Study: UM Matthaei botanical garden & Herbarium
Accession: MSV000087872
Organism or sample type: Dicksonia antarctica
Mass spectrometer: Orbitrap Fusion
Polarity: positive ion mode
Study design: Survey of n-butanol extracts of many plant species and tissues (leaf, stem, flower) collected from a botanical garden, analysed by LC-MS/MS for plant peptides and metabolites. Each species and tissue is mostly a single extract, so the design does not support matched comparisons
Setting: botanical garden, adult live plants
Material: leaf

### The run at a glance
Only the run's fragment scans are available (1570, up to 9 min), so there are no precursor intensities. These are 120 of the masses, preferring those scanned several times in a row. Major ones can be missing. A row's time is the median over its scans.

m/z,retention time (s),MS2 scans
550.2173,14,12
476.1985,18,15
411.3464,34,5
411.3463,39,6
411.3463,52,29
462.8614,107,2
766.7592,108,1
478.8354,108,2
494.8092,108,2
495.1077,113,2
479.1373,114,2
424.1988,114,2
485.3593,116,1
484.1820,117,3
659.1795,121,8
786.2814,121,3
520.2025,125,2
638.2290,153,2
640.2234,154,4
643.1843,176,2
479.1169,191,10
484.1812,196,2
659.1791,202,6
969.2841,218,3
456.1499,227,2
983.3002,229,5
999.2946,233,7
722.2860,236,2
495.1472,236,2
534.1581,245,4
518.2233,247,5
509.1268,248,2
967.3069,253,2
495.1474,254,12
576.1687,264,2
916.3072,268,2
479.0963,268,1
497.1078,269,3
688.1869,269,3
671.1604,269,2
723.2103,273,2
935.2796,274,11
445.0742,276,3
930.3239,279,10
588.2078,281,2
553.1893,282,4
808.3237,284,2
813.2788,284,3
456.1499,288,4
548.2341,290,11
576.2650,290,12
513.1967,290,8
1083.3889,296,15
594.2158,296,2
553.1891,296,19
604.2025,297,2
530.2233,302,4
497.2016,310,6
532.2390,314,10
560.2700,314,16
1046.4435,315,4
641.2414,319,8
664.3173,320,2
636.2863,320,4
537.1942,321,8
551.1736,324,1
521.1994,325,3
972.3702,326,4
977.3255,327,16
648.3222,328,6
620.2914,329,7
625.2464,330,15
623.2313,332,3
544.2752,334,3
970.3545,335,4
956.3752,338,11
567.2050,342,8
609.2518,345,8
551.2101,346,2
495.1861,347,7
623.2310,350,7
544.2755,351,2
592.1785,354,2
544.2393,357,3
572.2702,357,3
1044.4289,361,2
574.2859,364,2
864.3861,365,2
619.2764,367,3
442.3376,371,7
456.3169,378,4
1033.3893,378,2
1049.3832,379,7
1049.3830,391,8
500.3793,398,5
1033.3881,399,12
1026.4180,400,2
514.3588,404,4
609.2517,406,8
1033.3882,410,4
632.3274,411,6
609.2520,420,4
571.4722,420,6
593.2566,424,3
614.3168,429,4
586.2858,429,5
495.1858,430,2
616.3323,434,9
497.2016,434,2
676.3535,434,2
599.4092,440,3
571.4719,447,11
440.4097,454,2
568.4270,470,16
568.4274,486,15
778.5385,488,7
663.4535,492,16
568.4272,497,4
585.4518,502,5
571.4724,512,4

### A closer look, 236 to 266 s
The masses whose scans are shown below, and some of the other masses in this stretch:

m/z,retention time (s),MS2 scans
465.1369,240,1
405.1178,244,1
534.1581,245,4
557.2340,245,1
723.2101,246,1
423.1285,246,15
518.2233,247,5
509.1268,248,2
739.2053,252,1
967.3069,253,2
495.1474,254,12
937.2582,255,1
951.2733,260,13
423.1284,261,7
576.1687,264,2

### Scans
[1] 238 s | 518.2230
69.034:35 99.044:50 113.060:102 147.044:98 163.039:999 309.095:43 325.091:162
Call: Ion C23H36NO12+, likely [M+NH4]+ of C23H32O12; structure open. Class: Cinnamic acids and derivatives.
Peak assignments: 325.091 C15H17O8+ (C8H19NO4 lost); 147.044 C9H7O2+; 113.060 C6H9O2+; 99.044 C5H7O2+

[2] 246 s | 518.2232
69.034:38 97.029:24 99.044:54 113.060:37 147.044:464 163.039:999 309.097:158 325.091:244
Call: Ion C23H36NO12+, likely [M+NH4]+ of C23H32O12; structure open. Class: Cinnamic acids and derivatives.
Peak assignments: 325.091 C15H17O8+ (C8H19NO4 lost); 309.097 C15H17O7+; 147.044 C9H7O2+; 99.044 C5H7O2+

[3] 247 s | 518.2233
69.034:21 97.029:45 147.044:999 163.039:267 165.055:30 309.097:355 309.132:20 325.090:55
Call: Ion C23H36NO12+, likely [M+NH4]+ of C23H32O12; structure open. Class: Cinnamic acids and derivatives.
Peak assignments: 309.097 C15H17O7+; 147.044 C9H7O2+; 97.029 C5H5O2+

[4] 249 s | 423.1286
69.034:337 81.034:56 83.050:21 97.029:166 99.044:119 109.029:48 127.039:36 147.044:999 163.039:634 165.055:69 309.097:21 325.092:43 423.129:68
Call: The ion is C20H23O10+.
Peak assignments: 423.129 C20H23O10+ (precursor); 325.092 C15H17O8+ (C5H6O2 lost); 165.055 C9H9O3+; 147.044 C9H7O2+; 109.029 C6H5O2+; 99.044 C5H7O2+; 97.029 C5H5O2+; 81.034 C5H5O+; 69.034 C4H5O+

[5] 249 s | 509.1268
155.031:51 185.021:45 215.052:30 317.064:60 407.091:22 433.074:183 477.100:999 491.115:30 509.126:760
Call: Ion formula probably C21H26NaO13+.
Peak assignments: 509.126 C21H26NaO13+ (precursor); 477.100 C20H22NaO12+ (CH4O lost); 433.074 C18H18NaO11+ (C3H8O2 lost); 185.021 C9H6NaO3+; 155.031 C5H8NaO4+

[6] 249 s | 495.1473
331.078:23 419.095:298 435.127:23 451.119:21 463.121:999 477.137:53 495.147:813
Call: Ion formula probably C21H28NaO12+.
Peak assignments: 495.147 C21H28NaO12+ (precursor); 477.137 C21H26NaO11+ (H2O lost); 463.121 C20H24NaO11+ (CH4O lost); 419.095 C18H20NaO10+ (C3H8O2 lost)

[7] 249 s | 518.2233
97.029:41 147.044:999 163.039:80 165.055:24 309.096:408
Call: Ion C23H36NO12+, likely [M+NH4]+ of C23H32O12; structure open. Class: Cinnamic acids and derivatives.
Peak assignments: 309.096 C15H17O7+; 147.044 C9H7O2+; 97.029 C5H5O2+

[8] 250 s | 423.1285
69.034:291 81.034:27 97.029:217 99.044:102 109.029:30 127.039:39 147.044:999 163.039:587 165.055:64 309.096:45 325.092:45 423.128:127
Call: The ion is C20H23O10+.
Peak assignments: 423.128 C20H23O10+ (precursor); 325.092 C15H17O8+ (C5H6O2 lost); 309.096 C15H17O7+ (C5H6O3 lost); 165.055 C9H9O3+; 147.044 C9H7O2+; 99.044 C5H7O2+; 97.029 C5H5O2+; 69.034 C4H5O+

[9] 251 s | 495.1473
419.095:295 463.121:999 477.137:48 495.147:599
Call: Ion formula probably C21H28NaO12+.
Peak assignments: 495.147 C21H28NaO12+ (precursor); 477.137 C21H26NaO11+ (H2O lost); 463.121 C20H24NaO11+ (CH4O lost); 419.095 C18H20NaO10+ (C3H8O2 lost)

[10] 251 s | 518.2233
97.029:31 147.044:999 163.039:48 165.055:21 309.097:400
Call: Ion C23H36NO12+, likely [M+NH4]+ of C23H32O12; structure open. Class: Cinnamic acids and derivatives.
Peak assignments: 309.097 C15H17O7+; 147.044 C9H7O2+

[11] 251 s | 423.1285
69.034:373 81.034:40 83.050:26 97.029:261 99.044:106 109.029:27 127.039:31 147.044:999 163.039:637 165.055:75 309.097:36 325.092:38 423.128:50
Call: The ion is C20H23O10+.
Peak assignments: 423.128 C20H23O10+ (precursor); 165.055 C9H9O3+; 147.044 C9H7O2+; 99.044 C5H7O2+; 97.029 C5H5O2+; 69.034 C4H5O+

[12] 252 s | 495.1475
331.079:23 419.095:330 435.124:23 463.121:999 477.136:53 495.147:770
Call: Ion formula probably C21H28NaO12+.
Peak assignments: 495.147 C21H28NaO12+ (precursor); 477.136 C21H26NaO11+ (H2O lost); 463.121 C20H24NaO11+ (CH4O lost); 419.095 C18H20NaO10+ (C3H8O2 lost)

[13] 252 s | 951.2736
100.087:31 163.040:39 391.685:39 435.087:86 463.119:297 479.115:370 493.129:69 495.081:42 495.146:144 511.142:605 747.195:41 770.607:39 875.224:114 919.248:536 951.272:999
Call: Neutral losses: CH4O to 919.248. Low-mass fragments fit 100.087 C4H10N3+. Formula: undetermined. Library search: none.

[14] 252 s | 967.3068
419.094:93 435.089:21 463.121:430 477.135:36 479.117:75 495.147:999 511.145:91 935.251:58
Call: Ion formula probably C42H56NaO24+. Another ion of the same compound would help confirm this.
Peak assignments: 495.147 C21H28NaO12+; 463.121 C20H24NaO11+; 419.094 C18H20NaO10+

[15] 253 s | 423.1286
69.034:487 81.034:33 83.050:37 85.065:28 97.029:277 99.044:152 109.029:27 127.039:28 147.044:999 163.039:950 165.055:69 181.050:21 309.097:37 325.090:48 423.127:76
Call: Tentatively C=C(CCO)C(=O)OCC1OC(OC(=O)C=Cc2ccc(O)c(O)c2)C(O)C(O)C1O or a related isomer (C20H24O11, [M+H-H2O]+).
Structure candidates for C20H24O11 [M+H-H2O]+, most likely first: C=C(CCO)C(=O)OCC1OC(OC(=O)C=Cc2ccc(O)c(O)c2)C(O)C(O)C1O: 41%; not listed: 59%
Peak assignments: 423.127 C20H23O10+ (precursor); 165.055 C9H9O3+; 147.044 C9H7O2+; 99.044 C5H7O2+; 97.029 C5H5O2+; 69.034 C4H5O+

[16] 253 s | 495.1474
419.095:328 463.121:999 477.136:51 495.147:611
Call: Ion formula probably C21H28NaO12+.
Peak assignments: 495.147 C21H28NaO12+ (precursor); 477.136 C21H26NaO11+ (H2O lost); 463.121 C20H24NaO11+ (CH4O lost); 419.095 C18H20NaO10+ (C3H8O2 lost)

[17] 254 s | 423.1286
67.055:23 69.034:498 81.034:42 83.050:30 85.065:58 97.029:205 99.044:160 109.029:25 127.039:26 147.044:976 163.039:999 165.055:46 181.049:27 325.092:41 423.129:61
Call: Tentatively C=C(CCO)C(=O)OCC1OC(OC(=O)C=Cc2ccc(O)c(O)c2)C(O)C(O)C1O or a related isomer (C20H24O11, [M+H-H2O]+).
Structure candidates for C20H24O11 [M+H-H2O]+, most likely first: C=C(CCO)C(=O)OCC1OC(OC(=O)C=Cc2ccc(O)c(O)c2)C(O)C(O)C1O: 41%; not listed: 59%
Peak assignments: 423.129 C20H23O10+ (precursor); 325.092 C15H17O8+ (C5H6O2 lost); 165.055 C9H9O3+; 147.044 C9H7O2+; 99.044 C5H7O2+; 97.029 C5H5O2+; 85.065 C5H9O+; 81.034 C5H5O+; 69.034 C4H5O+

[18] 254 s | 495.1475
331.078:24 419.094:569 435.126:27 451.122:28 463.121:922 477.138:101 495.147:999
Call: Ion formula probably C21H28NaO12+.
Peak assignments: 495.147 C21H28NaO12+ (precursor); 477.138 C21H26NaO11+ (H2O lost); 463.121 C20H24NaO11+ (CH4O lost); 419.094 C18H20NaO10+ (C3H8O2 lost)

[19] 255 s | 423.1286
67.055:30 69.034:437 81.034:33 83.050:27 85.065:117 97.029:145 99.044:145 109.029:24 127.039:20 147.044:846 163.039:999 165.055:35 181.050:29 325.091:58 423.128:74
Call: Tentatively C=C(CCO)C(=O)OCC1OC(OC(=O)C=Cc2ccc(O)c(O)c2)C(O)C(O)C1O or a related isomer (C20H24O11, [M+H-H2O]+).
Structure candidates for C20H24O11 [M+H-H2O]+, most likely first: C=C(CCO)C(=O)OCC1OC(OC(=O)C=Cc2ccc(O)c(O)c2)C(O)C(O)C1O: 41%; not listed: 59%
Peak assignments: 423.128 C20H23O10+ (precursor); 325.091 C15H17O8+ (C5H6O2 lost); 147.044 C9H7O2+; 99.044 C5H7O2+; 97.029 C5H5O2+; 85.065 C5H9O+; 69.034 C4H5O+

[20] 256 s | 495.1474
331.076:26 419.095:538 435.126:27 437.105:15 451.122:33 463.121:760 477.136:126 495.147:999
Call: Ion formula probably C21H28NaO12+.
Peak assignments: 495.147 C21H28NaO12+ (precursor); 477.136 C21H26NaO11+ (H2O lost); 463.121 C20H24NaO11+ (CH4O lost); 419.095 C18H20NaO10+ (C3H8O2 lost)

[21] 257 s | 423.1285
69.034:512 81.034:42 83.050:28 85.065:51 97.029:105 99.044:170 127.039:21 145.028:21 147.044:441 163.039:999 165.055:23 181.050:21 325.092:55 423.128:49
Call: Tentatively C=C(CCO)C(=O)OCC1OC(OC(=O)C=Cc2ccc(O)c(O)c2)C(O)C(O)C1O or a related isomer (C20H24O11, [M+H-H2O]+).
Structure candidates for C20H24O11 [M+H-H2O]+, most likely first: C=C(CCO)C(=O)OCC1OC(OC(=O)C=Cc2ccc(O)c(O)c2)C(O)C(O)C1O: 41%; not listed: 59%
Peak assignments: 423.128 C20H23O10+ (precursor); 325.092 C15H17O8+ (C5H6O2 lost); 147.044 C9H7O2+; 99.044 C5H7O2+; 97.029 C5H5O2+; 85.065 C5H9O+; 81.034 C5H5O+; 69.034 C4H5O+

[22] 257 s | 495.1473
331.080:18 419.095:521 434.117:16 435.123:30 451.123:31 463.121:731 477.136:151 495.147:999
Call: Ion formula probably C21H28NaO12+.
Peak assignments: 495.147 C21H28NaO12+ (precursor); 477.136 C21H26NaO11+ (H2O lost); 463.121 C20H24NaO11+ (CH4O lost); 419.095 C18H20NaO10+ (C3H8O2 lost)

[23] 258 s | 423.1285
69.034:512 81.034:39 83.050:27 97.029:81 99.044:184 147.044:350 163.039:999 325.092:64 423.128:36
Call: Tentatively C=C(CCO)C(=O)OCC1OC(OC(=O)C=Cc2ccc(O)c(O)c2)C(O)C(O)C1O or a related isomer (C20H24O11, [M+H-H2O]+).
Structure candidates for C20H24O11 [M+H-H2O]+, most likely first: C=C(CCO)C(=O)OCC1OC(OC(=O)C=Cc2ccc(O)c(O)c2)C(O)C(O)C1O: 41%; not listed: 59%
Peak assignments: 423.128 C20H23O10+ (precursor); 325.092 C15H17O8+ (C5H6O2 lost); 147.044 C9H7O2+; 99.044 C5H7O2+; 97.029 C5H5O2+; 69.034 C4H5O+

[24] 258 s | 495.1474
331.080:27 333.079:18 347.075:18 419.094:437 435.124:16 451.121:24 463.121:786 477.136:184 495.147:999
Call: Ion formula probably C21H28NaO12+.
Peak assignments: 495.147 C21H28NaO12+ (precursor); 477.136 C21H26NaO11+ (H2O lost); 463.121 C20H24NaO11+ (CH4O lost); 419.094 C18H20NaO10+ (C3H8O2 lost)

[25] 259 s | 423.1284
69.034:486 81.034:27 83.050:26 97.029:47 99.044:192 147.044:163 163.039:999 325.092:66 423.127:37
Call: The ion is C20H23O10+.
Peak assignments: 423.127 C20H23O10+ (precursor); 325.092 C15H17O8+ (C5H6O2 lost); 147.044 C9H7O2+; 99.044 C5H7O2+; 97.029 C5H5O2+; 69.034 C4H5O+

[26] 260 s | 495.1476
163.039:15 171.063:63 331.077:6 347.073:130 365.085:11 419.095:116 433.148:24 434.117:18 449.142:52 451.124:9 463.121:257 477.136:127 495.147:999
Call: Ion formula probably C21H28NaO12+.
Peak assignments: 495.147 C21H28NaO12+ (precursor); 477.136 C21H26NaO11+ (H2O lost); 463.121 C20H24NaO11+ (CH4O lost); 449.142 C20H26NaO10+ (CH2O2 lost); 433.148 C20H26NaO9+ (CH2O3 lost); 419.095 C18H20NaO10+ (C3H8O2 lost); 365.085 C15H18NaO9+ (C6H10O3 lost); 347.073 C15H16NaO8+ (C6H12O4 lost); 171.063 C6H12NaO4+

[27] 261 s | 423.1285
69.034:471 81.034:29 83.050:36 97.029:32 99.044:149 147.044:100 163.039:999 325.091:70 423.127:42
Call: Tentatively C=C(CCO)C(=O)OCC1OC(OC(=O)C=Cc2ccc(O)c(O)c2)C(O)C(O)C1O or a related isomer (C20H24O11, [M+H-H2O]+).
Structure candidates for C20H24O11 [M+H-H2O]+, most likely first: C=C(CCO)C(=O)OCC1OC(OC(=O)C=Cc2ccc(O)c(O)c2)C(O)C(O)C1O: 41%; not listed: 59%
Peak assignments: 423.127 C20H23O10+ (precursor); 325.091 C15H17O8+ (C5H6O2 lost); 147.044 C9H7O2+; 99.044 C5H7O2+; 69.034 C4H5O+

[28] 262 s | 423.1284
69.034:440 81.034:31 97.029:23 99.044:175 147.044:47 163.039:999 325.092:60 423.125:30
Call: Tentatively C=C(CCO)C(=O)OCC1OC(OC(=O)C=Cc2ccc(O)c(O)c2)C(O)C(O)C1O or a related isomer (C20H24O11, [M+H-H2O]+).
Structure candidates for C20H24O11 [M+H-H2O]+, most likely first: C=C(CCO)C(=O)OCC1OC(OC(=O)C=Cc2ccc(O)c(O)c2)C(O)C(O)C1O: 41%; not listed: 59%
Peak assignments: 423.125 C20H23O10+ (precursor); 325.092 C15H17O8+ (C5H6O2 lost); 147.044 C9H7O2+; 99.044 C5H7O2+; 69.034 C4H5O+

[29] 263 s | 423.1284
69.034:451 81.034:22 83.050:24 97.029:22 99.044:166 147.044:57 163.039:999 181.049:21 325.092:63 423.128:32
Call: Tentatively C=C(CCO)C(=O)OCC1OC(OC(=O)C=Cc2ccc(O)c(O)c2)C(O)C(O)C1O or a related isomer (C20H24O11, [M+H-H2O]+).
Structure candidates for C20H24O11 [M+H-H2O]+, most likely first: C=C(CCO)C(=O)OCC1OC(OC(=O)C=Cc2ccc(O)c(O)c2)C(O)C(O)C1O: 41%; not listed: 59%
Peak assignments: 423.128 C20H23O10+ (precursor); 325.092 C15H17O8+ (C5H6O2 lost); 147.044 C9H7O2+; 99.044 C5H7O2+; 69.034 C4H5O+

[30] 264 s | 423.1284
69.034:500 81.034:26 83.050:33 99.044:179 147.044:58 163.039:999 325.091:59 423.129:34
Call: Tentatively C=C(CCO)C(=O)OCC1OC(OC(=O)C=Cc2ccc(O)c(O)c2)C(O)C(O)C1O or a related isomer (C20H24O11, [M+H-H2O]+).
Structure candidates for C20H24O11 [M+H-H2O]+, most likely first: C=C(CCO)C(=O)OCC1OC(OC(=O)C=Cc2ccc(O)c(O)c2)C(O)C(O)C1O: 41%; not listed: 59%
Peak assignments: 423.129 C20H23O10+ (precursor); 325.091 C15H17O8+ (C5H6O2 lost); 147.044 C9H7O2+; 99.044 C5H7O2+; 69.034 C4H5O+

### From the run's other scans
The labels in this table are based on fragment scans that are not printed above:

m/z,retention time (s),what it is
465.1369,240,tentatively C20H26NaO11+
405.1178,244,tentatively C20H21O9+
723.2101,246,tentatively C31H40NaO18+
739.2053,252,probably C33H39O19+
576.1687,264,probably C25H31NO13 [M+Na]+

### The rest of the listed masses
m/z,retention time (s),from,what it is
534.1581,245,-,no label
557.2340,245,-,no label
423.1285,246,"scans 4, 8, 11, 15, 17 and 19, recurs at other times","tentatively C=C(CCO)C(=O)OCC1OC(OC(=O)C=Cc2ccc(O)c(O)c2)C(O)C(O)C1O or an isomer, C20H24O11 [M+H-H2O]+ (perhaps background, or a peak's tail)"
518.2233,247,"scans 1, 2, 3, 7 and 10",probably C23H32O12 [M+NH4]+
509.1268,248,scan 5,tentatively C21H26NaO13+
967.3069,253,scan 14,tentatively C42H56NaO24+
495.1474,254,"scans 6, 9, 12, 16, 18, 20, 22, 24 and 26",tentatively C21H28NaO12+
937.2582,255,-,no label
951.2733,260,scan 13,no label
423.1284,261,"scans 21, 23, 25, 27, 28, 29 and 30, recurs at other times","tentatively C=C(CCO)C(=O)OCC1OC(OC(=O)C=Cc2ccc(O)c(O)c2)C(O)C(O)C1O or an isomer, C20H24O11 [M+H-H2O]+ (perhaps background, or a peak's tail)"